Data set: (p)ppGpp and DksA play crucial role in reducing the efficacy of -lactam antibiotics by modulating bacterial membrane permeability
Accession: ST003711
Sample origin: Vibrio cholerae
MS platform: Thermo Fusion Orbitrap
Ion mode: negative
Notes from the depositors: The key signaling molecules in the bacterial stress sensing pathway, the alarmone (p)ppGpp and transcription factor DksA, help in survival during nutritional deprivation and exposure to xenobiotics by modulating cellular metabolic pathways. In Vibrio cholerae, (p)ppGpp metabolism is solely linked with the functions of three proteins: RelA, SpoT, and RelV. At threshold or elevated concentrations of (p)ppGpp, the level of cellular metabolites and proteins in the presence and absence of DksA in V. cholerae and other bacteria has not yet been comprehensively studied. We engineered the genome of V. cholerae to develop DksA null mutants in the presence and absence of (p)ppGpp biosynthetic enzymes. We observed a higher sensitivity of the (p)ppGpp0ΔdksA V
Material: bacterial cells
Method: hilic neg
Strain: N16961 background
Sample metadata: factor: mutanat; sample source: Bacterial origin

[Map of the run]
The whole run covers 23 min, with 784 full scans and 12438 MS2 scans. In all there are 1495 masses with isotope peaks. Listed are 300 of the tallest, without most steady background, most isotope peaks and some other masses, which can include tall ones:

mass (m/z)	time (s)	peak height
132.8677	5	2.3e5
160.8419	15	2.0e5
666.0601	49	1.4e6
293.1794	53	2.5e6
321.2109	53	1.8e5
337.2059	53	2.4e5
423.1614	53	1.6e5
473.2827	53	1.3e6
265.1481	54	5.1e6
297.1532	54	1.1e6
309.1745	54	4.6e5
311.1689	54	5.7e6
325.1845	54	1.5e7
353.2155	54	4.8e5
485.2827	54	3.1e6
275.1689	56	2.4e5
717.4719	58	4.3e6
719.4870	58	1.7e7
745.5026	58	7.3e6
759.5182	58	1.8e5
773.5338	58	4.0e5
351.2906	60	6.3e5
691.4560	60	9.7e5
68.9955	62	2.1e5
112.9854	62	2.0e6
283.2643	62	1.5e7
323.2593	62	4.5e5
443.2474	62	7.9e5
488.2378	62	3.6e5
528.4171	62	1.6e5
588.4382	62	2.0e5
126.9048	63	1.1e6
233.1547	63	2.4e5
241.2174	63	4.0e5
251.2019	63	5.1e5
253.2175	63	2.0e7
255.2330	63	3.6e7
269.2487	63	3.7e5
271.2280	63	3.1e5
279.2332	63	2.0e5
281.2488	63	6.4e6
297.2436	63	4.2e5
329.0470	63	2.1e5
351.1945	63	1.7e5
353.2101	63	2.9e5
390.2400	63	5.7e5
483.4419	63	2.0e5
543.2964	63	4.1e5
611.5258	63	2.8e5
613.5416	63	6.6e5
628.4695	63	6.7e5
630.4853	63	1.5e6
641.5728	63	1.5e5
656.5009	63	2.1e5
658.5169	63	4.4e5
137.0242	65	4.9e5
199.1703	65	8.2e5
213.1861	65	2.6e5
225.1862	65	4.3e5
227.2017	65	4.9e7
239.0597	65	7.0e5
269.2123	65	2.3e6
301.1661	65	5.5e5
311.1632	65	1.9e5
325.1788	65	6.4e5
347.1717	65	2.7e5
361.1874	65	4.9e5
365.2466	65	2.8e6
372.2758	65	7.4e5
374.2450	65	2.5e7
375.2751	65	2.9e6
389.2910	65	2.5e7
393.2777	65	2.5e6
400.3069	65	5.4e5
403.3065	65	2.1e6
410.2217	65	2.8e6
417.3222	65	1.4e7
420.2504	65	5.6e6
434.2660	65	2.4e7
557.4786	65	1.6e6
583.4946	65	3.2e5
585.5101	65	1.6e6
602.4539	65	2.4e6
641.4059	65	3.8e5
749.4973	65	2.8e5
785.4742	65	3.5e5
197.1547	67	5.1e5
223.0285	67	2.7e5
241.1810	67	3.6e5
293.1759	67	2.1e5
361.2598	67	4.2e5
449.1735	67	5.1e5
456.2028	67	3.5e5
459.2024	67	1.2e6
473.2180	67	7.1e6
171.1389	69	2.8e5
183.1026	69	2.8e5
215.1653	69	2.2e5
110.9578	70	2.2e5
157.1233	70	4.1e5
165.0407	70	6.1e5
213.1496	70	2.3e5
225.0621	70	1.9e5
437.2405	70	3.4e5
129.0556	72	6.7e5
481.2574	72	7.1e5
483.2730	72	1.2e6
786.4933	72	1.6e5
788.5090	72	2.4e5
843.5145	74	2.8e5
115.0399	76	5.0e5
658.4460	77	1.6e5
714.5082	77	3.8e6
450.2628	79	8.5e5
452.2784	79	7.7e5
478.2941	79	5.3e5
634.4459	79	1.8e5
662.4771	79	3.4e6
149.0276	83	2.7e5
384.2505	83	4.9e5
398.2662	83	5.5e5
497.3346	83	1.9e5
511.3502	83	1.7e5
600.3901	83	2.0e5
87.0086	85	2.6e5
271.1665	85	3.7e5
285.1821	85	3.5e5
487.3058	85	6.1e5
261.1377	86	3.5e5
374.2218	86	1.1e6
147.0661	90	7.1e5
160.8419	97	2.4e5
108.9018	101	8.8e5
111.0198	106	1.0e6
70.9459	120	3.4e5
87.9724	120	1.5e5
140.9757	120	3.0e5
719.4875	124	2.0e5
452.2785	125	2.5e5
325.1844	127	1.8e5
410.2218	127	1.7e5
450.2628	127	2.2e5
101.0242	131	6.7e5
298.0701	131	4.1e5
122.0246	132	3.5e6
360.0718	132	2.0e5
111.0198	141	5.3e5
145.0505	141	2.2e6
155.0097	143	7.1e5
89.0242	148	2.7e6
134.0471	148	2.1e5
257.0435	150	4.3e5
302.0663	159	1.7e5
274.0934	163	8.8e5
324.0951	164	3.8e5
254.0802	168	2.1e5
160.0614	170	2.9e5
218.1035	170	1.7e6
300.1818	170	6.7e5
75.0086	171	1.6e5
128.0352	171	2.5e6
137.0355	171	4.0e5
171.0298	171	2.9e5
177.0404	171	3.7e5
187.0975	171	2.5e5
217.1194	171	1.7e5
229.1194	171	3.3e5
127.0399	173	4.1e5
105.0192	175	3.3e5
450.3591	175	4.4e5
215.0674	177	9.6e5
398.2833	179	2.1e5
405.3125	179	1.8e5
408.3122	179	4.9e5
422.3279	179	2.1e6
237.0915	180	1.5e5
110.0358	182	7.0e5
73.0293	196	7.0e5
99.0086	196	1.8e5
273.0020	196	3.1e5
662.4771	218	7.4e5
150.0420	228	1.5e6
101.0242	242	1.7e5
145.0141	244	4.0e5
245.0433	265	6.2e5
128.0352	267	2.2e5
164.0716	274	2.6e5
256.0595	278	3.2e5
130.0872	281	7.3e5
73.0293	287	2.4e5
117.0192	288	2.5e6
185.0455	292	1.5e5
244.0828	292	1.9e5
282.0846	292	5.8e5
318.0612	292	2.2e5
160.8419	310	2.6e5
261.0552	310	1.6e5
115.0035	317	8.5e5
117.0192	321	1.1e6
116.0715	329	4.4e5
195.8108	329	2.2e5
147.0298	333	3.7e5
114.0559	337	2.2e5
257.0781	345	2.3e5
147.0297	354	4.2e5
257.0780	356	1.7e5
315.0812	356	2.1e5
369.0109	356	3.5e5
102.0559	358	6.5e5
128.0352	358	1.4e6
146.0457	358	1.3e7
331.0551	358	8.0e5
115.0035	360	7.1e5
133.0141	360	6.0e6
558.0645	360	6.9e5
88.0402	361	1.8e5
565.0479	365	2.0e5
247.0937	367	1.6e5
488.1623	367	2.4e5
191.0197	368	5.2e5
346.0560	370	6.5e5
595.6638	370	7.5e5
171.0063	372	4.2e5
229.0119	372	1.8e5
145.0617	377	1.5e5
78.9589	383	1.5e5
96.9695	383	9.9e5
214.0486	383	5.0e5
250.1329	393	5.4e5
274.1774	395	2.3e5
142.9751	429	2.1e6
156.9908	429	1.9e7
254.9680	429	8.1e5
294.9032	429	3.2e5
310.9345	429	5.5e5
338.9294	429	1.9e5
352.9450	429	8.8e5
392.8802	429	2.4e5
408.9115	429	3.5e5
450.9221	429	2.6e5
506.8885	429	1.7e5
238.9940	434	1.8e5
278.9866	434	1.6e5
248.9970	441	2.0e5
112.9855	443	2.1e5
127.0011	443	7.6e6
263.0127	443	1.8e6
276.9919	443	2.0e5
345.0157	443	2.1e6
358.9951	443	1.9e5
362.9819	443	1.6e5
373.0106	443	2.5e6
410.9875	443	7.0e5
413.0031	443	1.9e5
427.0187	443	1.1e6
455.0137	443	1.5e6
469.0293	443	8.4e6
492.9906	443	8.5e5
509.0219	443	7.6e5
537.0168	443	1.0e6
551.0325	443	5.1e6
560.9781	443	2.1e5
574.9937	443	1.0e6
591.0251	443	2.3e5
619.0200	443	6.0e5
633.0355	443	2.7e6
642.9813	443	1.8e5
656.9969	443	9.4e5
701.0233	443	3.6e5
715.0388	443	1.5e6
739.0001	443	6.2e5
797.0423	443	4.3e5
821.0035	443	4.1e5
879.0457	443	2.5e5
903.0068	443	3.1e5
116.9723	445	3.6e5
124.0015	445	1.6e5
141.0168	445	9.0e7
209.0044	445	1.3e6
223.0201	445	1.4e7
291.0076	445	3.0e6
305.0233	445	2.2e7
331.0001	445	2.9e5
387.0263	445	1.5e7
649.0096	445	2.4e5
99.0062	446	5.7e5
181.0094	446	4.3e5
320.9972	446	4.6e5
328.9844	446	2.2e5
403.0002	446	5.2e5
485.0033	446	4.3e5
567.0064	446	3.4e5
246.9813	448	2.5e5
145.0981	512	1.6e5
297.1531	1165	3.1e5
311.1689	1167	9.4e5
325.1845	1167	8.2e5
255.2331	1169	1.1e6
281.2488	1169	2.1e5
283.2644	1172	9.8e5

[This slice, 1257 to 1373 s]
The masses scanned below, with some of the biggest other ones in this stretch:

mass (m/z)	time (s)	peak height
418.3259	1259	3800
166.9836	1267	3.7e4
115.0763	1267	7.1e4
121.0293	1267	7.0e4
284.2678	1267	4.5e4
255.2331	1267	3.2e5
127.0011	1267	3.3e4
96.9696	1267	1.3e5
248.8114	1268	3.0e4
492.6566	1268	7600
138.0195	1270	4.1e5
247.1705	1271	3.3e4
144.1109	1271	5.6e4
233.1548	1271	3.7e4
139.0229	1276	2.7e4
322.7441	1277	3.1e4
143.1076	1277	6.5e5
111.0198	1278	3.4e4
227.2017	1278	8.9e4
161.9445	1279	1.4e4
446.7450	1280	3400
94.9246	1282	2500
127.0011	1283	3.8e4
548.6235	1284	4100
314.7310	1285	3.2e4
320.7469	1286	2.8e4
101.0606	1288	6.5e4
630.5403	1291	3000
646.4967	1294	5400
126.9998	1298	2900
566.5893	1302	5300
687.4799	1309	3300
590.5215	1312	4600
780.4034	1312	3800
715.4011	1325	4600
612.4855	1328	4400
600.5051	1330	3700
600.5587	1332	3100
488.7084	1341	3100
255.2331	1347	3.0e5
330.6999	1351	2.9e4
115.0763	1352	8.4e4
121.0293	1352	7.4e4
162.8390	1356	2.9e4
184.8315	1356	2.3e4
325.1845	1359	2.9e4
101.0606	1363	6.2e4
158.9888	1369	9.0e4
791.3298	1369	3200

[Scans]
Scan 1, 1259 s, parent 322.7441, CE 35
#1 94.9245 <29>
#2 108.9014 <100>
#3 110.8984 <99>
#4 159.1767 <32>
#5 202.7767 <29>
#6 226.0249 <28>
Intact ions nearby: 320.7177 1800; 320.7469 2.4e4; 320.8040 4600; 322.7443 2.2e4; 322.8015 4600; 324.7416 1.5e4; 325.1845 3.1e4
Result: Likely inorganic or metal-containing ion.

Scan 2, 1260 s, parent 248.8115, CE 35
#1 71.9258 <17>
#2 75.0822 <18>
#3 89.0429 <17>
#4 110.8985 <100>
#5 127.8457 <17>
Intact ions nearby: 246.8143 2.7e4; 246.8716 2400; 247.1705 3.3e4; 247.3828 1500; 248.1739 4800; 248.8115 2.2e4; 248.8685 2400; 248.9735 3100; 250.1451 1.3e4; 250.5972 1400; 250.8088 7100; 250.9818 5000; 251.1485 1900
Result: Likely inorganic or metal-containing ion.

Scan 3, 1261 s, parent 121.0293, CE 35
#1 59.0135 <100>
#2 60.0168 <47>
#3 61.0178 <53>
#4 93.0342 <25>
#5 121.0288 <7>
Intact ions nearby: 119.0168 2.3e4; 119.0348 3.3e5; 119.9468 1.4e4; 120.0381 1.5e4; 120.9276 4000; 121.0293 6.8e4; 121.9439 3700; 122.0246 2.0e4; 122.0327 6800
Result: C7H5O2-; most likely C7H6O2 as [M-H]-. No structure assigned.

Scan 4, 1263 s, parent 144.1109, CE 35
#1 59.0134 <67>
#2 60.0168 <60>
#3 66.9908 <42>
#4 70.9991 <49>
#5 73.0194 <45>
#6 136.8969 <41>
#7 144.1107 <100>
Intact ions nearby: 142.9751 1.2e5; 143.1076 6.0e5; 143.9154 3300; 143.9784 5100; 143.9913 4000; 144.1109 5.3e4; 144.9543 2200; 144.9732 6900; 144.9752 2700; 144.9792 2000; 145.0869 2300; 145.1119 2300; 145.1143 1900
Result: Ion formula probably C8H15O2-. What was isolated is the M+1 isotope of that ion.

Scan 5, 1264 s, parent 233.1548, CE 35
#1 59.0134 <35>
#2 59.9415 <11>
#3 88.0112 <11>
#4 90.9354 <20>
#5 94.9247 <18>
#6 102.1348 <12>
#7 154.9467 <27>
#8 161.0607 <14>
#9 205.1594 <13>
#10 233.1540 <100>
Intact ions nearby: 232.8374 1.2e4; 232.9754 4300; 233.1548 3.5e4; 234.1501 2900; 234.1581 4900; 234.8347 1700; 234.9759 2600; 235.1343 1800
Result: Ion formula probably C15H21O2-.

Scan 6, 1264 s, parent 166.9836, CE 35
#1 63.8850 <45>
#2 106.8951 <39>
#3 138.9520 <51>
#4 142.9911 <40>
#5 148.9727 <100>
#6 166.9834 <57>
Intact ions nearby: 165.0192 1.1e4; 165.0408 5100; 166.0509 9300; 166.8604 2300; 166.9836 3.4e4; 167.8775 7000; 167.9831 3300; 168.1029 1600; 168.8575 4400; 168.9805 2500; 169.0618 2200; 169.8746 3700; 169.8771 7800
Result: Likely inorganic or metal-containing ion.

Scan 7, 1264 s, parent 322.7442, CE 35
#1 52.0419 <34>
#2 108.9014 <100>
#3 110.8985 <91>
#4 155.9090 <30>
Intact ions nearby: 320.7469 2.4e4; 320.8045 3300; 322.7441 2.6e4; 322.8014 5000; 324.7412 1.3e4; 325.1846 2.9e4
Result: Likely inorganic or metal-containing ion.

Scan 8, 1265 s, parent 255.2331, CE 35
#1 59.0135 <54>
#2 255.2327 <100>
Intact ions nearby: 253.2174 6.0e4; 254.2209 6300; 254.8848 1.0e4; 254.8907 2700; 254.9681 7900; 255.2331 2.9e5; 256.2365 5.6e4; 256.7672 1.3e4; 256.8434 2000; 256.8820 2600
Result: Ion formula probably C16H31O2-.
Structure candidates for C16H32O2 [M-H]-, most likely first: tetradecan-2-yl acetate, CCCCCCCCCCCCC(C)OC(C)=O 0.09; Tetradecyl acetate, CCCCCCCCCCCCCCOC(C)=O 0.06; tetradecan-7-yl acetate, CCCCCCCC(CCCCCC)OC(C)=O 0.04; tetradecan-6-yl acetate, CCCCCCCCC(CCCCC)OC(C)=O 0.04; something else 0.77
Assigned peaks: 255.2327 = C16H31O2- precursor; 59.0135 = C2H3O2-

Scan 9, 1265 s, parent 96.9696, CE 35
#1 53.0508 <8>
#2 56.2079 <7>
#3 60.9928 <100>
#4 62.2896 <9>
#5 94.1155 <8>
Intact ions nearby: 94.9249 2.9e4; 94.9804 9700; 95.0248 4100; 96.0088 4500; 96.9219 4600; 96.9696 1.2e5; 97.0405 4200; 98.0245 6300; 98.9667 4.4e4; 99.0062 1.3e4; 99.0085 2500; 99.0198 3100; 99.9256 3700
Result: Ion formula probably CH2ClO3-. This scan alone may not settle the call.
Assigned peaks: 60.9928 = CHO3- loss of HCl

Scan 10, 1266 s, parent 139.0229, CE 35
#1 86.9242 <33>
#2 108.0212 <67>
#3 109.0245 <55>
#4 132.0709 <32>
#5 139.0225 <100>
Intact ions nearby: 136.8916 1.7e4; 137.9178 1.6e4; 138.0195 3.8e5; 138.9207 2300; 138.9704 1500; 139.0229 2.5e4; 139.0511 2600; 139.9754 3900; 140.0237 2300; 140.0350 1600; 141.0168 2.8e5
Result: Composition C6H4NO3-; not identified further. What was isolated is the M+1 isotope of that ion.

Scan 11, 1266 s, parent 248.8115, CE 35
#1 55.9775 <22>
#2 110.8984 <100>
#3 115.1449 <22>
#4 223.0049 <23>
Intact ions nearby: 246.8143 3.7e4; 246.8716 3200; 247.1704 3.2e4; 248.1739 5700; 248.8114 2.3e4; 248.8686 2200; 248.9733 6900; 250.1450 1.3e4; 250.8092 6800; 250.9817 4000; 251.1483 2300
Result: Likely inorganic or metal-containing ion.

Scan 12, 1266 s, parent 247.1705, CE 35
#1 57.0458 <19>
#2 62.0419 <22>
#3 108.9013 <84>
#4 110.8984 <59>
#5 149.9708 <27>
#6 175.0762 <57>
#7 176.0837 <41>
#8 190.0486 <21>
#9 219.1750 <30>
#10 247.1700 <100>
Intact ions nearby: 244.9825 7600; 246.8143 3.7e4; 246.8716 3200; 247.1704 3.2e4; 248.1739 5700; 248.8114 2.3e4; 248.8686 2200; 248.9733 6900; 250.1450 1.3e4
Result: Ion formula probably C16H23O2-. Some main peaks are unassigned, so the spectrum may be mixed. The spectrum may be mixed.

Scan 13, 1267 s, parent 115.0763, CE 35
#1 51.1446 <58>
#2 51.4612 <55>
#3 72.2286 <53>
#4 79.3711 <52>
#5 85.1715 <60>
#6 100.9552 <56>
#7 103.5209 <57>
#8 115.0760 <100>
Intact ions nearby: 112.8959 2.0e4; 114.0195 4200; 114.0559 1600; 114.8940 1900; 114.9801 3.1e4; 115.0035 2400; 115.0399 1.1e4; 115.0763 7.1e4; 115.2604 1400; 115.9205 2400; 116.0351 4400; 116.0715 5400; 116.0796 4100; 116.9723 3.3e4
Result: Ion formula probably C6H11O2-. This scan alone may not settle the call. Some main peaks are unassigned, so the spectrum may be mixed.

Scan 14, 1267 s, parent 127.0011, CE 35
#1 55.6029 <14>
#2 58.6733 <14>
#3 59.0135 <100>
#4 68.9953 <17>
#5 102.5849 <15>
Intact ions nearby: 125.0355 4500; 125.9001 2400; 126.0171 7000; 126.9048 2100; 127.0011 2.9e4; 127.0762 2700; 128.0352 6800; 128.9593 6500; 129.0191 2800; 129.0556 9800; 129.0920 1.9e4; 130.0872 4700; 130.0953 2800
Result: Ion formula probably C3H2F3O2-. This scan alone may not settle the call. Some main peaks are unassigned, so the spectrum may be mixed.

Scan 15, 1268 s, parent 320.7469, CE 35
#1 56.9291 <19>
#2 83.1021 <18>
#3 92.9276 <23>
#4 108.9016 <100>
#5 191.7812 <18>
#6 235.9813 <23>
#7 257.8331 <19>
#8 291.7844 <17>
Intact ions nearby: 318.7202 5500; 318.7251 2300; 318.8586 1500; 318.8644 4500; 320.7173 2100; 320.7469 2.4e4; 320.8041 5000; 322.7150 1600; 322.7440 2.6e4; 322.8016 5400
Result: Likely inorganic or metal-containing ion.

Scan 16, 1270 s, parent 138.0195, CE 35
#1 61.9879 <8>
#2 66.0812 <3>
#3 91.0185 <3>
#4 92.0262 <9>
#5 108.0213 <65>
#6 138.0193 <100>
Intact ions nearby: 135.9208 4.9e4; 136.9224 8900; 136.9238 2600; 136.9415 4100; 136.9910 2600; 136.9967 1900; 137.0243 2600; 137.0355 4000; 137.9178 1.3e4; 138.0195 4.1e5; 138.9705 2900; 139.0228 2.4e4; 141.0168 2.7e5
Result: Composition C6H4NO3-; not identified further.

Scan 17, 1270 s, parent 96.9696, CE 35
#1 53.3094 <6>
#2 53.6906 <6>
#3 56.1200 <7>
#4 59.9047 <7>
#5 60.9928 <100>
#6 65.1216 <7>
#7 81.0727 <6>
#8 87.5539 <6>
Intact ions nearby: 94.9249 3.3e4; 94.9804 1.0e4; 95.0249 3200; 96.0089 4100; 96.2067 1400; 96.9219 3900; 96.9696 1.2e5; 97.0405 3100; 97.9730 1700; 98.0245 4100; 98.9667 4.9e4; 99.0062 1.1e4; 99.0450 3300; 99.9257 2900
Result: Ion formula probably CH2ClO3-. This scan alone may not settle the call.
Assigned peaks: 60.9928 = CHO3- loss of HCl

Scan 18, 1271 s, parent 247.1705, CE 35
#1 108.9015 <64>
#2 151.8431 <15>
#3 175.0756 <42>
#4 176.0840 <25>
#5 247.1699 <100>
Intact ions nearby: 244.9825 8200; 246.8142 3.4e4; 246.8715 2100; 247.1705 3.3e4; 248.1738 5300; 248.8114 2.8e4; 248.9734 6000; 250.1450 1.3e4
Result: C16H23O2-; most likely C16H24O2 as [M-H]-. No structure assigned. The spectrum may be mixed.

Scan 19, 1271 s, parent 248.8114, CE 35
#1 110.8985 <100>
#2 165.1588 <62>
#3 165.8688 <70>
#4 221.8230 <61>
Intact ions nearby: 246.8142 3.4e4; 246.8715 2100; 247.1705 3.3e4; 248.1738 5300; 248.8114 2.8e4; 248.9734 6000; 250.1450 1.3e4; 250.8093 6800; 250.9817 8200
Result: Likely inorganic or metal-containing ion.

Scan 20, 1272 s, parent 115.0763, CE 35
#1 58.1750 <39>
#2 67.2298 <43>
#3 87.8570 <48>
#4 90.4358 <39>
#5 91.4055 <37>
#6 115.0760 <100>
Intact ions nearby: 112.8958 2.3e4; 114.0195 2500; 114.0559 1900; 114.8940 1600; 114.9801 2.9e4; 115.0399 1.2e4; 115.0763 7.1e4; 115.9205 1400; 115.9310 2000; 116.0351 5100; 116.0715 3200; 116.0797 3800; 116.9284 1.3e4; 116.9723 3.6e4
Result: Ion formula probably C6H11O2-. This scan alone may not settle the call. Some main peaks are unassigned, so the spectrum may be mixed.

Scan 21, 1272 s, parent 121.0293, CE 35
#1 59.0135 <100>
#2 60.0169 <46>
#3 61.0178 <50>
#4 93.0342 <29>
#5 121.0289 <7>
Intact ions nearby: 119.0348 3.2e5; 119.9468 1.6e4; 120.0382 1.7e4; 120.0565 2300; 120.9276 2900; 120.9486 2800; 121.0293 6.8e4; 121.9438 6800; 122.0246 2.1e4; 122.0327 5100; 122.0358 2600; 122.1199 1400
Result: C7H5O2-; most likely C7H6O2 as [M-H]-. No structure assigned.

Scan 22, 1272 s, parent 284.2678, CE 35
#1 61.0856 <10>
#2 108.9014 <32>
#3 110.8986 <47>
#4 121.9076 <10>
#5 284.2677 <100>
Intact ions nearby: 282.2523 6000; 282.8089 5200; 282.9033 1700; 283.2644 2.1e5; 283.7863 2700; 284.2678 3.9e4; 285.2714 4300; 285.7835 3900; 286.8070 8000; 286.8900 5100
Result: Ion formula probably C18H35O2-. What was isolated is the M+1 isotope of that ion.

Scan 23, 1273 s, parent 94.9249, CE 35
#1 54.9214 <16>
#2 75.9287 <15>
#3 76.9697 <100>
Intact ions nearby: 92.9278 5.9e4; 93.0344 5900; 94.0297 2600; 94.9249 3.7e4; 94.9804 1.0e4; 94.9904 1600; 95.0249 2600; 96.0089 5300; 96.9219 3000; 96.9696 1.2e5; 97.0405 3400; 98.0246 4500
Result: Likely inorganic or metal-containing ion. This scan alone may not settle the call.

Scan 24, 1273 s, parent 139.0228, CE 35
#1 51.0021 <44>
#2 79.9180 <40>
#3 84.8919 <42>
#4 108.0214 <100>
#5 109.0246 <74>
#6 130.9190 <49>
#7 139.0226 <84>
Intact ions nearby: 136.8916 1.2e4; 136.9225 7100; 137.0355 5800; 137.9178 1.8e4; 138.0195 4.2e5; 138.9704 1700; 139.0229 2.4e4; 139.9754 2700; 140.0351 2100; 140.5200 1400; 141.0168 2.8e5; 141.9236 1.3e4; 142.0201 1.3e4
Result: Composition C6H4NO3-; not identified further. What was isolated is the M+1 isotope of that ion.

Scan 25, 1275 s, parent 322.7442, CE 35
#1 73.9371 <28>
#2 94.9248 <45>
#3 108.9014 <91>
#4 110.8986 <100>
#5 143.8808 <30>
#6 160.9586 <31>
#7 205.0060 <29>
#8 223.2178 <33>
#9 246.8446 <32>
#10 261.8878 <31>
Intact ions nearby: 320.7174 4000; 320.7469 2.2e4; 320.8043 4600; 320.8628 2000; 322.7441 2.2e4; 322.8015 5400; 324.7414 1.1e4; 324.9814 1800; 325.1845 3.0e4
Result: Likely inorganic or metal-containing ion.

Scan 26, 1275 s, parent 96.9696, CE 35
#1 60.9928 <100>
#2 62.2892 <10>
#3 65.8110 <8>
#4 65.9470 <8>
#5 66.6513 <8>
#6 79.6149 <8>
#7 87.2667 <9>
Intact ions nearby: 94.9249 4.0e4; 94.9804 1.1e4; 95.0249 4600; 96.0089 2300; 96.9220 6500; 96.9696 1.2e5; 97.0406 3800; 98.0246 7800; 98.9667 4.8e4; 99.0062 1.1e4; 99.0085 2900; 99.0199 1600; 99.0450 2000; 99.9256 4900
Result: Ion formula probably CH2ClO3-. This scan alone may not settle the call.
Assigned peaks: 60.9928 = CHO3- loss of HCl

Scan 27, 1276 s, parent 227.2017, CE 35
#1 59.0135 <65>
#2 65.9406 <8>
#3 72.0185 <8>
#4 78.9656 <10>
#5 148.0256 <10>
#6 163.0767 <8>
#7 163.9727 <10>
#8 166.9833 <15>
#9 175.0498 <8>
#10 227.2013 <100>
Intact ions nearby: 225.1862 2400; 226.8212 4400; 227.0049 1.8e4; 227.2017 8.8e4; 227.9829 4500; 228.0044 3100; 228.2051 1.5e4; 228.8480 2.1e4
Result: Composition C14H27O2-; not identified further. This scan alone may not settle the call.

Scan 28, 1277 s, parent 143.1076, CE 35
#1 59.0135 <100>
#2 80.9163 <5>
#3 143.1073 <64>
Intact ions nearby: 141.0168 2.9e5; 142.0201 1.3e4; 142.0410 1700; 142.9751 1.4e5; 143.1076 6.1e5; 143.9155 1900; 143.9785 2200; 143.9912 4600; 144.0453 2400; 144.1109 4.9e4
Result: C8H15O2-; most likely C8H16O2 as [M-H]-. No structure assigned.
Structure candidates for C8H16O2 [M-H]-, most likely first: octanoate, CCCCCCCC(=O)O 0.27; Hexyl acetate, CCCCCCOC(C)=O 0.06; something else 0.67
Assigned peaks: 143.1073 = C8H15O2- precursor; 59.0135 = C2H3O2- loss of C6H12

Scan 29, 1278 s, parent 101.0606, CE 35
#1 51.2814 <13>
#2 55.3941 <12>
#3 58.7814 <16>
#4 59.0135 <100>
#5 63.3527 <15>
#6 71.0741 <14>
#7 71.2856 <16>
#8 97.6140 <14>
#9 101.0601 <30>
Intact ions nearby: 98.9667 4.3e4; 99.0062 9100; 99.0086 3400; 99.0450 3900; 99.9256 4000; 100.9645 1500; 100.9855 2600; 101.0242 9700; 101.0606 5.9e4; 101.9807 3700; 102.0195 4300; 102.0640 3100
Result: Ion formula probably C5H9O2-.

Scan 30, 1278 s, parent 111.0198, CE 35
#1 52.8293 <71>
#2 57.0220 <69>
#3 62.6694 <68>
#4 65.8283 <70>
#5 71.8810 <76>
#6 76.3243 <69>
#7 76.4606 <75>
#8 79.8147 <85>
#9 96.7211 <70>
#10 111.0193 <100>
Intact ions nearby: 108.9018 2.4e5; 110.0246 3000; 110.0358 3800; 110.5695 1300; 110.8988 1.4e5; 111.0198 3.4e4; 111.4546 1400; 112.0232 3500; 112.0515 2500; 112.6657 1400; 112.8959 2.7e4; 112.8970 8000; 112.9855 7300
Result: Composition C4H3N2O2-; not identified further. This scan alone may not settle the call. Some main peaks are unassigned, so the spectrum may be mixed. The spectrum may be mixed.

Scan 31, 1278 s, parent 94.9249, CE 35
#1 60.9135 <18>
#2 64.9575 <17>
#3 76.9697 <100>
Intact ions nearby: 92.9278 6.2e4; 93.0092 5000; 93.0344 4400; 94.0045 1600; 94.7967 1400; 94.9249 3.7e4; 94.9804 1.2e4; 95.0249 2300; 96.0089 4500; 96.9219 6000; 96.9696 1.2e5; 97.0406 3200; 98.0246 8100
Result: Likely inorganic or metal-containing ion. This scan alone may not settle the call.

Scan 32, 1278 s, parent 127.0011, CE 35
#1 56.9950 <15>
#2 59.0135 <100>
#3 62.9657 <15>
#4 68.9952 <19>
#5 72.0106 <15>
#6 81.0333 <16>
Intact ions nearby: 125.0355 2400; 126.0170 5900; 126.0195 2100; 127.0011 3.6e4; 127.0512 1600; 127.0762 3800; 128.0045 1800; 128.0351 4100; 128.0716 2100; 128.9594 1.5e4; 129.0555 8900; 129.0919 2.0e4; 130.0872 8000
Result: Ion formula probably C3H2F3O2-. This scan alone may not settle the call. Some main peaks are unassigned, so the spectrum may be mixed.

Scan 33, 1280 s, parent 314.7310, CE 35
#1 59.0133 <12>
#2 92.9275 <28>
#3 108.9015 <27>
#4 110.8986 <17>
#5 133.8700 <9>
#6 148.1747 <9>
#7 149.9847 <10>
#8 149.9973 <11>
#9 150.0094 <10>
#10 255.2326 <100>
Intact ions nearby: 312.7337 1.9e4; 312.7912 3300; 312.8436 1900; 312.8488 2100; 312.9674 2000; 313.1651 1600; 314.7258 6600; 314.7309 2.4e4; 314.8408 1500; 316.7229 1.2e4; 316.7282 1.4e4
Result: Likely inorganic or metal-containing ion.

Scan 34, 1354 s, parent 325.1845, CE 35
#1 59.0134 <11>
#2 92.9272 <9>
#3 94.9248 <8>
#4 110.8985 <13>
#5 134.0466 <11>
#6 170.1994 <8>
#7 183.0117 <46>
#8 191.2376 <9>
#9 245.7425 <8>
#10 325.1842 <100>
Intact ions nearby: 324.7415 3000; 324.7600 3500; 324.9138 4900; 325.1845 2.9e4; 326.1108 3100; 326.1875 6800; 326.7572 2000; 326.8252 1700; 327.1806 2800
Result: Ion formula probably C18H29O3S-. This scan alone may not settle the call.

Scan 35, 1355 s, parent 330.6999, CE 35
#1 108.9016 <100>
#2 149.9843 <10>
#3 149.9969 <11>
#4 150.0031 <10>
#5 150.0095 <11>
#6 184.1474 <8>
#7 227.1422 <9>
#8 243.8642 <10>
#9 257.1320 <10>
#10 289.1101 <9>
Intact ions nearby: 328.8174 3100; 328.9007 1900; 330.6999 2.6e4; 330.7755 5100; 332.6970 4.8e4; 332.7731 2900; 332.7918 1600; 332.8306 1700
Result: Likely inorganic or metal-containing ion.

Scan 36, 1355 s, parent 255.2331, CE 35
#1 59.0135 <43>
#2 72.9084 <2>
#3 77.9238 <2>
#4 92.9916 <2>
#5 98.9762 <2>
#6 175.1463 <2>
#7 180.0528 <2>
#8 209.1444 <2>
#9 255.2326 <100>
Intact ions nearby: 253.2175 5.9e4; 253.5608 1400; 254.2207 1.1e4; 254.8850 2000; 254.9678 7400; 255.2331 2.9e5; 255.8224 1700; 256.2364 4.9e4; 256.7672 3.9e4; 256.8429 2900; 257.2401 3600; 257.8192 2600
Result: C16H31O2-; most likely C16H32O2 as [M-H]-. No structure assigned.
Structure candidates for C16H32O2 [M-H]-, most likely first: Tetradecyl acetate, CCCCCCCCCCCCCCOC(C)=O 0.10; tetradecan-2-yl acetate, CCCCCCCCCCCCC(C)OC(C)=O 0.04; tetradecan-6-yl acetate, CCCCCCCCC(CCCCC)OC(C)=O 0.03; something else 0.83
Assigned peaks: 255.2326 = C16H31O2- precursor; 59.0135 = C2H3O2-

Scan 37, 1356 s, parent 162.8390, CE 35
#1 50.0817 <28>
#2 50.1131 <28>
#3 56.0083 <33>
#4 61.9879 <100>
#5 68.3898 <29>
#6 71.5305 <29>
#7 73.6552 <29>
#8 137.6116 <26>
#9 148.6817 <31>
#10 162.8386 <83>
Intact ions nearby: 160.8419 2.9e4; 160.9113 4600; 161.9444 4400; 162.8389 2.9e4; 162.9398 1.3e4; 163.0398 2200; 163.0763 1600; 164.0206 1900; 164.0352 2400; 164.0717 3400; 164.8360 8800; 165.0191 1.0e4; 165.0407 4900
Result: Likely inorganic or metal-containing ion. This scan alone may not settle the call.

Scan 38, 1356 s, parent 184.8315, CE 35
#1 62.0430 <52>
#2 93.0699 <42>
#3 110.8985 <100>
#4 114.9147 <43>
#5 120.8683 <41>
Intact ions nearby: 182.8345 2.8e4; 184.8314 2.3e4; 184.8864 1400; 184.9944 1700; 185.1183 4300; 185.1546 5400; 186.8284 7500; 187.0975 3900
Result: Likely inorganic or metal-containing ion.

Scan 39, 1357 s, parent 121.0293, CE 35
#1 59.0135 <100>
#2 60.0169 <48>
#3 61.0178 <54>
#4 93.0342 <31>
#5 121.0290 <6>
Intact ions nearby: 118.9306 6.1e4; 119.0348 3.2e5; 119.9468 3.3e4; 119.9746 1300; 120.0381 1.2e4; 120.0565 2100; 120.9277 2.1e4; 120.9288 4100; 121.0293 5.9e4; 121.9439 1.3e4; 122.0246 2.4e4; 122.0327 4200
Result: C7H5O2-; most likely C7H6O2 as [M-H]-. No structure assigned.

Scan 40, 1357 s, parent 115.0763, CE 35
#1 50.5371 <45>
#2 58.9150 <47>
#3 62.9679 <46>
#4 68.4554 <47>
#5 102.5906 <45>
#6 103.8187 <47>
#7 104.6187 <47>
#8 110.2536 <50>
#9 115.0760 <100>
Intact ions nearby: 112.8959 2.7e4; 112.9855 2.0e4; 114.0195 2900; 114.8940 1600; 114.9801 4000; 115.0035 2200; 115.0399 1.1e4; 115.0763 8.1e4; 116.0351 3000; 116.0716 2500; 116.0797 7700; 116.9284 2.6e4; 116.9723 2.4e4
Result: Ion formula probably C6H11O2-. This scan alone may not settle the call. Some main peaks are unassigned, so the spectrum may be mixed.

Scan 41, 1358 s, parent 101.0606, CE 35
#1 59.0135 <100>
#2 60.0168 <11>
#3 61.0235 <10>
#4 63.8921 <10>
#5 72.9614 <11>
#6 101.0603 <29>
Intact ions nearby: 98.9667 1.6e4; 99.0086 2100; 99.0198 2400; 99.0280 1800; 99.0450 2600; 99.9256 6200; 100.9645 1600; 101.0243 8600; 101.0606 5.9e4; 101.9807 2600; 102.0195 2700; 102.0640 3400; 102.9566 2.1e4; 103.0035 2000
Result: C5H9O2-; most likely C5H10O2 as [M-H]-. No structure assigned.
Structure candidates for C5H10O2 [M-H]-, most likely first: Propyl acetate, CCCOC(C)=O 0.09; Isopropyl acetate, CC(=O)OC(C)C 0.08; Methyl butyrate, CCCC(=O)OC 0.05; Tetrahydrofurfuryl alcohol, OCC1CCCO1 0.04; something else 0.74
Assigned peaks: 101.0603 = C5H9O2- precursor; 59.0135 = C2H3O2- loss of C3H6

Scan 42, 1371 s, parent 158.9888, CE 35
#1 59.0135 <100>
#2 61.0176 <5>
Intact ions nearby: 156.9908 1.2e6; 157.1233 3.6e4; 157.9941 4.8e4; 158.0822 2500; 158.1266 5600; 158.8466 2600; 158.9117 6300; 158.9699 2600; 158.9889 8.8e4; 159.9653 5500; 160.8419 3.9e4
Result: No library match. Candidate ion formulas, none certain: C3H8ClO3S- 0.10.

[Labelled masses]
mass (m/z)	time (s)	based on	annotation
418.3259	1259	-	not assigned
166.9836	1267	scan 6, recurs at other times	probably an inorganic or metal-containing ion (perhaps background, or a peak's tail)
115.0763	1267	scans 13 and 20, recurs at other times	tentatively C6H11O2- (the spectrum may be mixed) (perhaps background, or a peak's tail)
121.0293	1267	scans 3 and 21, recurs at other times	probably C7H6O2 [M-H]- (perhaps background, or a peak's tail)
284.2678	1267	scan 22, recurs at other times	perhaps an isotope peak of C18H35O2- (perhaps background, or a peak's tail)
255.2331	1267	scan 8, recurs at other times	tentatively C16H31O2- (perhaps background, or a peak's tail)
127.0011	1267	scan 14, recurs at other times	tentatively C3H2F3O2- (the spectrum may be mixed) (perhaps background, or a peak's tail)
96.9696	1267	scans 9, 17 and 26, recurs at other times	tentatively CH2ClO3- (perhaps background, or a peak's tail)
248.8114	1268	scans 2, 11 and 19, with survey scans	probably an isotope peak of 246.8143
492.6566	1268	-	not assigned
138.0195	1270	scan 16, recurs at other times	probably C6H4NO3- (perhaps background, or a peak's tail)
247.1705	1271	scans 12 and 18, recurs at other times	probably C16H24O2 [M-H]- (the spectrum may be mixed) (perhaps background, or a peak's tail)
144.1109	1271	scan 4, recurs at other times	perhaps an isotope peak of C8H15O2- (perhaps background, or a peak's tail)
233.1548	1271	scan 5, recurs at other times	tentatively C15H21O2- (perhaps background, or a peak's tail)
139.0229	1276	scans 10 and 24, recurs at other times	perhaps an isotope peak of C6H4NO3- (perhaps background, or a peak's tail)
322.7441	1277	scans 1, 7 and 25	probably an inorganic or metal-containing ion
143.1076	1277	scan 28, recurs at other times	probably C8H16O2 [M-H]- (perhaps background, or a peak's tail)
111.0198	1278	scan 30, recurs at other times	probably C4H3N2O2- (the spectrum may be mixed) (perhaps background, or a peak's tail)
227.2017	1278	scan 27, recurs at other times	probably C14H27O2- (perhaps background, or a peak's tail)
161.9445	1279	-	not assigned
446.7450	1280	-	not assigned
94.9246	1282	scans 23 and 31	probably an inorganic or metal-containing ion
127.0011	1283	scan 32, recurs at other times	tentatively C3H2F3O2- (the spectrum may be mixed) (perhaps background, or a peak's tail)
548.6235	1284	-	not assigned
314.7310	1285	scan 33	probably an inorganic or metal-containing ion
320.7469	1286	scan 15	probably an inorganic or metal-containing ion
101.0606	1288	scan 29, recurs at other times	tentatively C5H9O2- (perhaps background, or a peak's tail)
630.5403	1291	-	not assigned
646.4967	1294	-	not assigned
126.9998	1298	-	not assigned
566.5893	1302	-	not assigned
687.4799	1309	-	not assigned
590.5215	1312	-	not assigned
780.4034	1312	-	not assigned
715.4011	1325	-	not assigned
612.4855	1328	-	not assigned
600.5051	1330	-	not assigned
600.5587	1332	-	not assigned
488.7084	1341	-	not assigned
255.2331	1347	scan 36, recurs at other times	probably C16H32O2 [M-H]- (perhaps background, or a peak's tail)
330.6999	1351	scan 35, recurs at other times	probably an inorganic or metal-containing ion (perhaps background, or a peak's tail)
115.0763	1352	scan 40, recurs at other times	tentatively C6H11O2- (the spectrum may be mixed) (perhaps background, or a peak's tail)
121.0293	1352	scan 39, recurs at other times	probably C7H6O2 [M-H]- (perhaps background, or a peak's tail)
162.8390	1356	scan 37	probably an inorganic or metal-containing ion
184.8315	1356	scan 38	probably an inorganic or metal-containing ion
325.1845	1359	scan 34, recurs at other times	tentatively C18H29O3S- (perhaps background, or a peak's tail)
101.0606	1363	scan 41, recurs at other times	probably C5H10O2 [M-H]- (perhaps background, or a peak's tail)
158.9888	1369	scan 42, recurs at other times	not assigned (perhaps background, or a peak's tail)
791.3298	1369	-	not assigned